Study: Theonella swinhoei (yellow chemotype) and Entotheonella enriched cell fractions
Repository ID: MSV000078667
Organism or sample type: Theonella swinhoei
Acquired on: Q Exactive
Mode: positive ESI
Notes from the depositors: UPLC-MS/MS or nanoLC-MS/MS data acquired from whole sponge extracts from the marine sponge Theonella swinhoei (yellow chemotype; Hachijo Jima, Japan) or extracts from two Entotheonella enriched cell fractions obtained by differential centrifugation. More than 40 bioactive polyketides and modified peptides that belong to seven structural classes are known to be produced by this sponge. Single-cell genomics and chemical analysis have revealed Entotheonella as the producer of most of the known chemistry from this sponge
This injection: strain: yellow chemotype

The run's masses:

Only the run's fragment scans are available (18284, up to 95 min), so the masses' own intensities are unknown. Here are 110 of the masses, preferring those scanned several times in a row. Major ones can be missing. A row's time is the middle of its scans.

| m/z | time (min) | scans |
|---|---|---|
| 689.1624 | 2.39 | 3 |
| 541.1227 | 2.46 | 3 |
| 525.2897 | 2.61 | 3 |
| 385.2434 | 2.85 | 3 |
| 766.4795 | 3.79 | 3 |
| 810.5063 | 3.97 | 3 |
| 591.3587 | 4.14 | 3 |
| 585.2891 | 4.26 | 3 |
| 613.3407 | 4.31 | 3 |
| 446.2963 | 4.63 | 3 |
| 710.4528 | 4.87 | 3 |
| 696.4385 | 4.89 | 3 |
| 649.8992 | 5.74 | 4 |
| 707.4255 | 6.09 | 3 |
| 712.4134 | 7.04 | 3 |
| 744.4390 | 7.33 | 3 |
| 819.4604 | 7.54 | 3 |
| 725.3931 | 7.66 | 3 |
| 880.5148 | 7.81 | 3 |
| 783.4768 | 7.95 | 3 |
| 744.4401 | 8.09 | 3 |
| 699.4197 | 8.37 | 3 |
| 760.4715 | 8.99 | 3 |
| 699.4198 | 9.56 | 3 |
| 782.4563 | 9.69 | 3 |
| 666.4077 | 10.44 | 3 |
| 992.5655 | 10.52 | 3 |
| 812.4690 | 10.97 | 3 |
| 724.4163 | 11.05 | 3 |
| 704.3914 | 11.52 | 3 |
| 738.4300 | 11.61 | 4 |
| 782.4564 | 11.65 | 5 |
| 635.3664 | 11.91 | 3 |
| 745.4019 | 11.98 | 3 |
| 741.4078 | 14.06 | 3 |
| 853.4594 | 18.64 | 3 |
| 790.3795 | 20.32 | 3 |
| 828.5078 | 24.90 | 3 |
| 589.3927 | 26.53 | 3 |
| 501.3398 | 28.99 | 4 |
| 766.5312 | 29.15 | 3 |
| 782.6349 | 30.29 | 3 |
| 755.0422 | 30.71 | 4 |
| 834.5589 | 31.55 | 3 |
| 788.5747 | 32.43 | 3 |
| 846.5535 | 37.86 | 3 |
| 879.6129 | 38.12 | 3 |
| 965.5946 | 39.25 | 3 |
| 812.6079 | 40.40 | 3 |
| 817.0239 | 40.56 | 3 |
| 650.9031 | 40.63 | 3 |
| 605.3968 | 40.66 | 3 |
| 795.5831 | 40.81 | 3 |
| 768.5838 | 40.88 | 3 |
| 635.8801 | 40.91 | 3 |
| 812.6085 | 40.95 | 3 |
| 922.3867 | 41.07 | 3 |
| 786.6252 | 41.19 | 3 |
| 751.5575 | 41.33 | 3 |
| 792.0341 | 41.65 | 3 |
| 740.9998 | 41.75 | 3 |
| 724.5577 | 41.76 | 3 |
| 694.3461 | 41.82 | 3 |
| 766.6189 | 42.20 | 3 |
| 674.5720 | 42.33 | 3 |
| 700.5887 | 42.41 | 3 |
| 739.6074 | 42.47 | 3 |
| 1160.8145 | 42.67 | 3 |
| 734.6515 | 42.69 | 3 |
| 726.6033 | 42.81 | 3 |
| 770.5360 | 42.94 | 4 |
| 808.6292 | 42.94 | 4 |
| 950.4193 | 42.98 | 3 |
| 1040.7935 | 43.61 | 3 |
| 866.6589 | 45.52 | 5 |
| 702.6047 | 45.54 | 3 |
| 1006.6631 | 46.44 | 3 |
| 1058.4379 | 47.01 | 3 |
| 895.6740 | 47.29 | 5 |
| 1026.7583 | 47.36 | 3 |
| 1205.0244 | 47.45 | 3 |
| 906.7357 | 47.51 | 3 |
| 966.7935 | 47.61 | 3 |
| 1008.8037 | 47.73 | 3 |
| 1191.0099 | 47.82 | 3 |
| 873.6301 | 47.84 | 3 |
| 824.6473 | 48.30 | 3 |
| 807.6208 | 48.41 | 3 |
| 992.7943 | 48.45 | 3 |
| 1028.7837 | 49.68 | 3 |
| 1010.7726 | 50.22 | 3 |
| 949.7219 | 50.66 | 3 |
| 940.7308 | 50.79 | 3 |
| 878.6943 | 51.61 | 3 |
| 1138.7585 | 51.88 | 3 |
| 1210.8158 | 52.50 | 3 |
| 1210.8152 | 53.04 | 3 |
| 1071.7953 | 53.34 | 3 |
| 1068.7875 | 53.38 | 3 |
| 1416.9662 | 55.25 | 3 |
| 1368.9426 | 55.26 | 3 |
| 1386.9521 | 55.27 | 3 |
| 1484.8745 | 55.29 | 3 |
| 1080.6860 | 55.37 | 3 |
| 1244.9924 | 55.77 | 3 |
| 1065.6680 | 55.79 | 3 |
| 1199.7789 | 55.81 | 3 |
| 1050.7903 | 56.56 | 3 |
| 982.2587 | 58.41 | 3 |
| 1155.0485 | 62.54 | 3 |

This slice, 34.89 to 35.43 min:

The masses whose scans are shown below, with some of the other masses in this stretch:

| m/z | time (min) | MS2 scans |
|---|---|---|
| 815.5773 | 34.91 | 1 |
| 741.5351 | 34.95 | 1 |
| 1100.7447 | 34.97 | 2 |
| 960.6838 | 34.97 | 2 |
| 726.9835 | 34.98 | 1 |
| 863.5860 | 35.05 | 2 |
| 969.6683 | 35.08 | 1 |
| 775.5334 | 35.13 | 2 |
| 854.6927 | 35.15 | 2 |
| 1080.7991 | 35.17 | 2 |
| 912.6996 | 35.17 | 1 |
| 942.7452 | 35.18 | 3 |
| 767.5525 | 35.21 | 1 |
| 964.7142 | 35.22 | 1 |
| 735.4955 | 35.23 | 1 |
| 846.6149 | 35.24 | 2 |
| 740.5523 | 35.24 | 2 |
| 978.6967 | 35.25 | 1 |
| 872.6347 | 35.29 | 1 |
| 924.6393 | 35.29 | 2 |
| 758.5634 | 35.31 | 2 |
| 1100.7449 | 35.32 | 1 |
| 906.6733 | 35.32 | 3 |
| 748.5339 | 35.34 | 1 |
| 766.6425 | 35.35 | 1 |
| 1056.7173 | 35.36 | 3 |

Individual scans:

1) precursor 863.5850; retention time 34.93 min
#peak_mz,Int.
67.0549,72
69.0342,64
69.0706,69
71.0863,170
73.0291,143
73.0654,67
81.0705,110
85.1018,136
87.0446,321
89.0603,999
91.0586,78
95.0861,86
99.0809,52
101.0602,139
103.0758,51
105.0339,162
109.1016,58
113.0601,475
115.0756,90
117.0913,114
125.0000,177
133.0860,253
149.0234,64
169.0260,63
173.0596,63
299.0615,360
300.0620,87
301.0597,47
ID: Low-mass fragments fit 89.0603 C4H9O2+, 87.0446 C4H7O2+, 85.1018 C6H13+, 81.0705 C6H9+, 73.0291 C3H5O2+, 71.0863 C5H11+, 69.0706 C5H9+, 67.0549 C5H7+. Commonly read as 89.0603 (polyethylene glycol unit), though other structures fit.

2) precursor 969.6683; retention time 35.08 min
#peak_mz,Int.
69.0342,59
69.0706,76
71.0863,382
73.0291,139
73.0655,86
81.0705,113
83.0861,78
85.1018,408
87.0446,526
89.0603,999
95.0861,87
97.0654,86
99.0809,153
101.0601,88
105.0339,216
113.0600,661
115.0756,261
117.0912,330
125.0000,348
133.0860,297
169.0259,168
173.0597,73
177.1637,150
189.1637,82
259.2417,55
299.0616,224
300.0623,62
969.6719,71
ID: Low-mass fragments fit 89.0603 C4H9O2+, 87.0446 C4H7O2+, 85.1018 C6H13+, 83.0861 C6H11+, 81.0705 C6H9+, 73.0291 C3H5O2+, 71.0863 C5H11+, 69.0706 C5H9+. Commonly read as 89.0603 (polyethylene glycol unit), though other structures fit.

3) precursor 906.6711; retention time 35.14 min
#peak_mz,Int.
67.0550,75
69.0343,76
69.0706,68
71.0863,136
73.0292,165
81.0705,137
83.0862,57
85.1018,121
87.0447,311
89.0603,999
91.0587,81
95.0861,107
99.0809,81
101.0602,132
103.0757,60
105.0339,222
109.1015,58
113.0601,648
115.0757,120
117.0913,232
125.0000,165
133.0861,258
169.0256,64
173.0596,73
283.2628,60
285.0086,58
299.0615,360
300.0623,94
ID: Low-mass fragments fit 89.0603 C4H9O2+, 87.0447 C4H7O2+, 85.1018 C6H13+, 83.0862 C6H11+, 81.0705 C6H9+, 73.0292 C3H5O2+, 71.0863 C5H11+, 69.0706 C5H9+, 67.0550 C5H7+. Commonly read as 89.0603 (polyethylene glycol unit), though other structures fit.

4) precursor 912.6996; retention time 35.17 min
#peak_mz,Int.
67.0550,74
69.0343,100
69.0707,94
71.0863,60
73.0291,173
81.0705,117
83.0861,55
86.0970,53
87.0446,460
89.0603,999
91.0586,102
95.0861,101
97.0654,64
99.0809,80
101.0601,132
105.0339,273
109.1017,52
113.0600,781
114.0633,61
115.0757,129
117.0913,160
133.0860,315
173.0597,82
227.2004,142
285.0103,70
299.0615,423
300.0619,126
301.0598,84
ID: Low-mass fragments fit 89.0603 C4H9O2+, 87.0446 C4H7O2+, 86.0970 C5H12N+, 83.0861 C6H11+, 81.0705 C6H9+, 73.0291 C3H5O2+, 71.0863 C5H11+, 69.0707 C5H9+, 67.0550 C5H7+. Commonly read as 89.0603 (polyethylene glycol unit), though other structures fit.

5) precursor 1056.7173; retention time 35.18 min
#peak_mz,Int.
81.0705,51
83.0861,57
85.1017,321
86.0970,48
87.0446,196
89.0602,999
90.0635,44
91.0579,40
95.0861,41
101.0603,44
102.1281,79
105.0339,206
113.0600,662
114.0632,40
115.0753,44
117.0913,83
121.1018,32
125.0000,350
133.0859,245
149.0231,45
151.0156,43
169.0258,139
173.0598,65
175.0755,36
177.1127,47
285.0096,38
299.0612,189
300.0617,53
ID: Low-mass fragments fit 102.1281 C6H16N+, 89.0602 C4H9O2+, 87.0446 C4H7O2+, 85.1017 C6H13+, 83.0861 C6H11+, 81.0705 C6H9+. Commonly read as 89.0602 (polyethylene glycol unit), though other structures fit.

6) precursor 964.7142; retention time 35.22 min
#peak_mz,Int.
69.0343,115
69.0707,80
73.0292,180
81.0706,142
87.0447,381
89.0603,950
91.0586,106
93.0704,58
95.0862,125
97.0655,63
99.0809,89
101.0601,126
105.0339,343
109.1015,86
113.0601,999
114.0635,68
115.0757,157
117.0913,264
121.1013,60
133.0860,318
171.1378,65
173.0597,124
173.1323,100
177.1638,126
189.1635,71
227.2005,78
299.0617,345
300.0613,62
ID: Ion formula probably C48H102NO17+. The call may need more than this one scan.
Peaks:
227.2005 = C14H27O2+
189.1635 = C14H21+
177.1638 = C13H21+
173.1323 = C13H17+
171.1378 = C10H19O2+
121.1013 = C9H13+
117.0913 = C6H13O2+
115.0757 = C6H11O2+
113.0601 = C6H9O2+
109.1015 = C8H13+
105.0339 = C7H5O+
101.0601 = C5H9O2+
99.0809 = C6H11O+
97.0655 = C6H9O+
95.0862 = C7H11+
93.0704 = C7H9+
89.0603 = C4H9O2+
87.0447 = C4H7O2+
81.0706 = C6H9+
73.0292 = C3H5O2+
69.0707 = C5H9+
69.0343 = C4H5O+
Structure candidates for C48H98O17 [M+NH4]+, most likely first:
CCCCCCCCCCOCC(C)OCC(C)OCC(C)OCC(C)OCC(C)OCC(C)OCCOCCOCCOCCOCCOCCOCCOCCOCCOCCO (in silico), p=0.10
other, p=0.90

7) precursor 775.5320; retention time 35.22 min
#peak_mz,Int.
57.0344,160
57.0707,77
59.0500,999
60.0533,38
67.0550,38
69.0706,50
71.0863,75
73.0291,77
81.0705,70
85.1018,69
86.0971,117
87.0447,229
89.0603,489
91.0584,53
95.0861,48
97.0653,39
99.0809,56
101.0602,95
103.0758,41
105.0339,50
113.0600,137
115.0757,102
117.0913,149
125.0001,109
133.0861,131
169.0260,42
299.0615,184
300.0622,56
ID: Low-mass fragments fit 89.0603 C4H9O2+, 87.0447 C4H7O2+, 86.0971 C5H12N+, 85.1018 C6H13+, 81.0705 C6H9+, 73.0291 C3H5O2+, 71.0863 C5H11+, 59.0500 C3H7O+, 57.0707 C4H9+, 57.0344 C3H5O+. Commonly read as 89.0603 (polyethylene glycol unit), though other structures fit.

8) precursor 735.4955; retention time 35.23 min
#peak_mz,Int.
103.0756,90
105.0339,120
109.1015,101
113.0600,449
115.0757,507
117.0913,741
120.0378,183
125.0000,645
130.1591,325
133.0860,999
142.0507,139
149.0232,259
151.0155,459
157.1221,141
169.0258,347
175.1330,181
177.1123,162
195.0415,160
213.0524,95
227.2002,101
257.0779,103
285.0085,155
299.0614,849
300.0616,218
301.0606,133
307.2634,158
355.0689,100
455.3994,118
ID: Low-mass fragments fit 130.1591 C8H20N+.

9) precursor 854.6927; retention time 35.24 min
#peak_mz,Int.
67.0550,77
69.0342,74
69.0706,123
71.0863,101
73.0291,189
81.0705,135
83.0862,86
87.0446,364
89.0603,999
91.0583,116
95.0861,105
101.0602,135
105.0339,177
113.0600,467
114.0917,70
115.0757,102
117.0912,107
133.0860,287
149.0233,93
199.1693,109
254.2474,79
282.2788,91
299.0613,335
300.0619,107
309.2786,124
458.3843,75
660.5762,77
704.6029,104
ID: Low-mass fragments fit 89.0603 C4H9O2+, 87.0446 C4H7O2+, 83.0862 C6H11+, 81.0705 C6H9+, 73.0291 C3H5O2+, 71.0863 C5H11+, 69.0706 C5H9+, 67.0550 C5H7+. Commonly read as 89.0603 (polyethylene glycol unit), though other structures fit.

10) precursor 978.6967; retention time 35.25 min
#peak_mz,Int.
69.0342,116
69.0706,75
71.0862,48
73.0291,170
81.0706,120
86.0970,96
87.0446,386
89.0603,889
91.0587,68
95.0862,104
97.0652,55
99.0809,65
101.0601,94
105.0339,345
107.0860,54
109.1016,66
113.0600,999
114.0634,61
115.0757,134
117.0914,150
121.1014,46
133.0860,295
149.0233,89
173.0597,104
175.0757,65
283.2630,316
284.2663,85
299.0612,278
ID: Low-mass fragments fit 95.0862 C7H11+, 89.0603 C4H9O2+, 87.0446 C4H7O2+, 86.0970 C5H12N+, 81.0706 C6H9+, 73.0291 C3H5O2+, 69.0706 C5H9+. Commonly read as 89.0603 (polyethylene glycol unit), though other structures fit.

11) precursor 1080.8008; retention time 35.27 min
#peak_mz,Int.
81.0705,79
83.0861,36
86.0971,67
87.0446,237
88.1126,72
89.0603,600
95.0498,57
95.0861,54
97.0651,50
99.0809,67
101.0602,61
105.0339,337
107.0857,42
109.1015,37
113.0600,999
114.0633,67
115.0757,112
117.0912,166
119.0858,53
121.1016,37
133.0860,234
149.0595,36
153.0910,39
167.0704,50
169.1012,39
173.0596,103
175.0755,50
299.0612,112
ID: Low-mass fragments fit 89.0603 C4H9O2+, 88.1126 C5H14N+, 87.0446 C4H7O2+, 86.0971 C5H12N+, 81.0705 C6H9+. Commonly read as 89.0603 (polyethylene glycol unit), though other structures fit.

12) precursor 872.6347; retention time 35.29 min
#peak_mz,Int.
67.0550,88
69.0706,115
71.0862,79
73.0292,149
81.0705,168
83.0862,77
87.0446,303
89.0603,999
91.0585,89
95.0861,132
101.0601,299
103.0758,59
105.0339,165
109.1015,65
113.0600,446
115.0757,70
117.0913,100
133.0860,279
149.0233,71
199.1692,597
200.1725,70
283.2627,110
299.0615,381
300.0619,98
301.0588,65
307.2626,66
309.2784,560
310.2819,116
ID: Low-mass fragments fit 89.0603 C4H9O2+, 87.0446 C4H7O2+, 83.0862 C6H11+, 81.0705 C6H9+, 73.0292 C3H5O2+, 71.0862 C5H11+, 69.0706 C5H9+, 67.0550 C5H7+. Commonly read as 89.0603 (polyethylene glycol unit), though other structures fit.

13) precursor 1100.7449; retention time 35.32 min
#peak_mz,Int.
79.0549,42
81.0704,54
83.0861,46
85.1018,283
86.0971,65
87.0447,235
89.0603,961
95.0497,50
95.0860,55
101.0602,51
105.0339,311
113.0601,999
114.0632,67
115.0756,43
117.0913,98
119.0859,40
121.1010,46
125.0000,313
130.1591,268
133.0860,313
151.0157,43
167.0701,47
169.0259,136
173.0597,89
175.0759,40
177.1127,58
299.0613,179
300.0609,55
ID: Low-mass fragments fit 130.1591 C8H20N+, 89.0603 C4H9O2+, 87.0447 C4H7O2+, 86.0971 C5H12N+, 85.1018 C6H13+. Commonly read as 89.0603 (polyethylene glycol unit), though other structures fit.

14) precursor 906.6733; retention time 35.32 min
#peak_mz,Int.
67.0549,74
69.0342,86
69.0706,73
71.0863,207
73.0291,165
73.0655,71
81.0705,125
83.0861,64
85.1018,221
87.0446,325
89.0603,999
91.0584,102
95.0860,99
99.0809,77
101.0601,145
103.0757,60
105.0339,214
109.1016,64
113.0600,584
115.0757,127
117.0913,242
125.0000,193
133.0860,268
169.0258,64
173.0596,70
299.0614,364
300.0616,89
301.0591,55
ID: Low-mass fragments fit 89.0603 C4H9O2+, 87.0446 C4H7O2+, 85.1018 C6H13+, 83.0861 C6H11+, 81.0705 C6H9+, 73.0291 C3H5O2+, 71.0863 C5H11+, 69.0706 C5H9+, 67.0549 C5H7+. Commonly read as 89.0603 (polyethylene glycol unit), though other structures fit.

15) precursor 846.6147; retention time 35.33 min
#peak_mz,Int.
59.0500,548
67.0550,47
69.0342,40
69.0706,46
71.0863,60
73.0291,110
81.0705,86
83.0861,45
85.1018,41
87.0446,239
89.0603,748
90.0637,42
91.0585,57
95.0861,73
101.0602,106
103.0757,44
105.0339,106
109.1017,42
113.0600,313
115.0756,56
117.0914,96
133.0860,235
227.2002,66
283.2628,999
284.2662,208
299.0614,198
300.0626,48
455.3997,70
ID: Low-mass fragments fit 89.0603 C4H9O2+, 87.0446 C4H7O2+, 81.0705 C6H9+, 73.0291 C3H5O2+, 71.0863 C5H11+, 59.0500 C3H7O+. Commonly read as 89.0603 (polyethylene glycol unit), though other structures fit.

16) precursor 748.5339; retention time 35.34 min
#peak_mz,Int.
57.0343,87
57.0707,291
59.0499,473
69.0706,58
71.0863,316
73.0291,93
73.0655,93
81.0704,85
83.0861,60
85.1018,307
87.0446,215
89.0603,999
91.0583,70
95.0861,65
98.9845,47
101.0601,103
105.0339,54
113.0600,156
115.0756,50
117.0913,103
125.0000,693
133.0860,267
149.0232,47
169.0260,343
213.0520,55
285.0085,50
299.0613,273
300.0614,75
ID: C36H79NO12P+; most likely C36H75O12P as [M+NH4]+. No structure assigned.
Peaks:
213.0520 = C6H14O6P+
169.0260 = C4H10O5P+
125.0000 = C2H6O4P+
117.0913 = C6H13O2+
115.0756 = C6H11O2+
113.0600 = C6H9O2+
105.0339 = C7H5O+
101.0601 = C5H9O2+
98.9845 = H4O4P+
95.0861 = C7H11+
89.0603 = C4H9O2+
87.0446 = C4H7O2+
85.1018 = C6H13+
83.0861 = C6H11+
81.0704 = C6H9+
73.0655 = C4H9O+
73.0291 = C3H5O2+
71.0863 = C5H11+
69.0706 = C5H9+
59.0499 = C3H7O+
57.0707 = C4H9+
57.0343 = C3H5O+
Structure candidates for C36H75O12P [M+NH4]+, most likely first:
CCCCCCCCCCOCCOCCOCCOCCOP(=O)(O)OCCOCCOCCOCCOCCCCCCCCCC, p=0.21
CCCCCCCCCCCCCCCCCCCCOCCOCCOCCOCCOCCOCCOCCOCCOP(=O)(O)O (in silico), p=0.03
other, p=0.76

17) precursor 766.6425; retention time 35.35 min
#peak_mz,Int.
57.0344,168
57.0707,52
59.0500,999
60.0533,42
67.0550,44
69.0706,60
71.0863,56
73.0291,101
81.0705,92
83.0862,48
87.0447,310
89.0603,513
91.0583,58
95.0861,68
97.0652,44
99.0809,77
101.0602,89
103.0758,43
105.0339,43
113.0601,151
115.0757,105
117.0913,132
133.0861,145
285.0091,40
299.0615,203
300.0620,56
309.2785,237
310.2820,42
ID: Low-mass fragments fit 89.0603 C4H9O2+, 87.0447 C4H7O2+, 81.0705 C6H9+, 73.0291 C3H5O2+, 71.0863 C5H11+, 69.0706 C5H9+, 59.0500 C3H7O+, 57.0707 C4H9+, 57.0344 C3H5O+. Commonly read as 89.0603 (polyethylene glycol unit), though other structures fit.

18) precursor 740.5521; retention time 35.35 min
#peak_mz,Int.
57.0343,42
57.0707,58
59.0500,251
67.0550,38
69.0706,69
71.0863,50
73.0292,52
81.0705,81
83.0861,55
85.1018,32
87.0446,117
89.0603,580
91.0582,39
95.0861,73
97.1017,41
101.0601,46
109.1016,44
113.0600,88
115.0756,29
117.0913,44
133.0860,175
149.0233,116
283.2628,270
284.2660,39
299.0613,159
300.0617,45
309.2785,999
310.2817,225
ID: C38H78NO12+; most likely C38H74O12 as [M+NH4]+. No structure assigned.
Peaks:
309.2785 = C20H37O2+
283.2628 = C18H35O2+
117.0913 = C6H13O2+
113.0600 = C6H9O2+
109.1016 = C8H13+
101.0601 = C5H9O2+
97.1017 = C7H13+
95.0861 = C7H11+
89.0603 = C4H9O2+
87.0446 = C4H7O2+
83.0861 = C6H11+
81.0705 = C6H9+
73.0292 = C3H5O2+
71.0863 = C5H11+
69.0706 = C5H9+
59.0500 = C3H7O+
57.0707 = C4H9+
57.0343 = C3H5O+
Structure candidates for C38H74O12 [M+NH4]+, most likely first:
CCCCCCCCC=CCCCCCCCC(=O)OCCOCCOCCOCCOCCOCCOCCOCCOCCOCCO (in silico), p=0.19
other, p=0.81

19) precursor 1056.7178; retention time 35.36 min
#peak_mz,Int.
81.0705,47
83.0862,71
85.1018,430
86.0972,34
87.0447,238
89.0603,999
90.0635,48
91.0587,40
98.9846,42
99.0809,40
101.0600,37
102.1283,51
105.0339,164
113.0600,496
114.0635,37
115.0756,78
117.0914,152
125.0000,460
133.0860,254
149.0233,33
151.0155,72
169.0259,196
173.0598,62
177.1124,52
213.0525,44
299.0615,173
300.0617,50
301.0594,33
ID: Low-mass fragments fit 102.1283 C6H16N+, 89.0603 C4H9O2+, 87.0447 C4H7O2+, 85.1018 C6H13+, 83.0862 C6H11+. Commonly read as 89.0603 (polyethylene glycol unit), though other structures fit.

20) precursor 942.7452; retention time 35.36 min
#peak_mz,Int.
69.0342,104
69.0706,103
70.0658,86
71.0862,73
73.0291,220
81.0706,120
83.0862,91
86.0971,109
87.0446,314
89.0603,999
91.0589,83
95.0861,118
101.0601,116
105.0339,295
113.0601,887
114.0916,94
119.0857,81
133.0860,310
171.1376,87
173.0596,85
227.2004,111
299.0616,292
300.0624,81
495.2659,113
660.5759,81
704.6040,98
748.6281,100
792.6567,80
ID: Low-mass fragments fit 89.0603 C4H9O2+, 87.0446 C4H7O2+, 86.0971 C5H12N+, 83.0862 C6H11+, 81.0706 C6H9+, 73.0291 C3H5O2+, 71.0862 C5H11+, 70.0658 C4H8N+, 69.0706 C5H9+. Commonly read as 89.0603 (polyethylene glycol unit), though other structures fit.

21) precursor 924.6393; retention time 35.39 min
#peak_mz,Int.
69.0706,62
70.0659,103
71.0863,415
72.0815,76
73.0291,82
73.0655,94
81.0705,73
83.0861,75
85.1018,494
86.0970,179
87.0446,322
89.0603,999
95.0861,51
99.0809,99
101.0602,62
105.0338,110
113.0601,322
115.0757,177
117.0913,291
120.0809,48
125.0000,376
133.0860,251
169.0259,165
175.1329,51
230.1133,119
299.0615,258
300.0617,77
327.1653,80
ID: Tentatively CCCCCCCCCCOCCOCCOCCOCCOCCOCCOP(=O)(O)OCCOCCOCCOCCOCCOCCOCCCCCCCCCC or a related isomer (C44H91O16P, [M+NH4]+).
Peaks:
327.1653 = C13H27O9+
175.1329 = C9H19O3+
169.0259 = C4H10O5P+
125.0000 = C2H6O4P+
117.0913 = C6H13O2+
115.0757 = C6H11O2+
113.0601 = C6H9O2+
105.0338 = C7H5O+
101.0602 = C5H9O2+
99.0809 = C6H11O+
95.0861 = C7H11+
89.0603 = C4H9O2+
87.0446 = C4H7O2+
85.1018 = C6H13+
83.0861 = C6H11+
81.0705 = C6H9+
73.0655 = C4H9O+
73.0291 = C3H5O2+
71.0863 = C5H11+
69.0706 = C5H9+
Structure candidates for C44H91O16P [M+NH4]+, most likely first:
CCCCCCCCCCOCCOCCOCCOCCOCCOCCOP(=O)(O)OCCOCCOCCOCCOCCOCCOCCCCCCCCCC, p=0.37
other, p=0.63

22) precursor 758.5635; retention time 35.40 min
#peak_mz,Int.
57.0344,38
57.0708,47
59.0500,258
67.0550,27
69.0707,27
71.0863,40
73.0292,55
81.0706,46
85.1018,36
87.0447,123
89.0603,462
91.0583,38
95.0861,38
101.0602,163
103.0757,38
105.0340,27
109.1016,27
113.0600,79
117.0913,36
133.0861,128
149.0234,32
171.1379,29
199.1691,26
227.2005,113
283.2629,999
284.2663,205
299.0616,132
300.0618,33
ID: Tentatively CCCCCCCCCCCCCCCC(=O)OCCOCCOCCOCCOCCOCCOCCOCCOCCOCCOCCO or a related isomer (C38H76O13, [M+NH4]+).
Peaks:
283.2629 = C18H35O2+
227.2005 = C14H27O2+
113.0600 = C6H9O2+
101.0602 = C5H9O2+
89.0603 = C4H9O2+
87.0447 = C4H7O2+
81.0706 = C6H9+
73.0292 = C3H5O2+
59.0500 = C3H7O+
57.0708 = C4H9+

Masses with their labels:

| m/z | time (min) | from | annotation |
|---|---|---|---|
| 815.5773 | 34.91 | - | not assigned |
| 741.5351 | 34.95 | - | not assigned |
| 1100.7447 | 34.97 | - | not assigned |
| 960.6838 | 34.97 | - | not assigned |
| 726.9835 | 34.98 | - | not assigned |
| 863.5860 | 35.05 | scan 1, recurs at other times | not assigned (perhaps background, or a peak's tail) |
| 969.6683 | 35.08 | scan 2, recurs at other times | not assigned (perhaps background, or a peak's tail) |
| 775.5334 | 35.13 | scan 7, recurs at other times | not assigned (perhaps background, or a peak's tail) |
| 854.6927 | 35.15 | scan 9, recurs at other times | not assigned (perhaps background, or a peak's tail) |
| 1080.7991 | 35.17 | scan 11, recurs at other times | not assigned (perhaps background, or a peak's tail) |
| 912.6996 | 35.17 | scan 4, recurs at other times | not assigned (perhaps background, or a peak's tail) |
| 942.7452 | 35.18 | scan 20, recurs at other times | not assigned (perhaps background, or a peak's tail) |
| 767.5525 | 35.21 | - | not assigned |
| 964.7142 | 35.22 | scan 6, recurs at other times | tentatively C48H102NO17+ (perhaps background, or a peak's tail) |
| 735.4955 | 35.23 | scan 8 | not assigned |
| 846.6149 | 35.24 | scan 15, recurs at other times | not assigned (perhaps background, or a peak's tail) |
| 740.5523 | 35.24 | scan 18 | probably C38H74O12 [M+NH4]+ |
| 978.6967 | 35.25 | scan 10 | not assigned |
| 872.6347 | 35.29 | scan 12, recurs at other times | not assigned (perhaps background, or a peak's tail) |
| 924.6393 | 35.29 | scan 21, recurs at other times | tentatively CCCCCCCCCCOCCOCCOCCOCCOCCOCCOP(=O)(O)OCCOCCOCCOCCOCCOCCOCCCCCCCCCC or an isomer, C44H91O16P [M+NH4]+, usually a lab contaminant (perhaps background, or a peak's tail) |
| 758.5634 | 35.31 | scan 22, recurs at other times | tentatively CCCCCCCCCCCCCCCC(=O)OCCOCCOCCOCCOCCOCCOCCOCCOCCOCCOCCO or an isomer, C38H76O13 [M+NH4]+, usually a lab contaminant (perhaps background, or a peak's tail) |
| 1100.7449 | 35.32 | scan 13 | not assigned |
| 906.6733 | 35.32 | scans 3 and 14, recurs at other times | not assigned (perhaps background, or a peak's tail) |
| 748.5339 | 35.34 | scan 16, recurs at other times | probably C36H75O12P [M+NH4]+ (perhaps background, or a peak's tail) |
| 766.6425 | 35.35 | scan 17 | not assigned |
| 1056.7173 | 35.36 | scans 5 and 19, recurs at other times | not assigned (perhaps background, or a peak's tail) |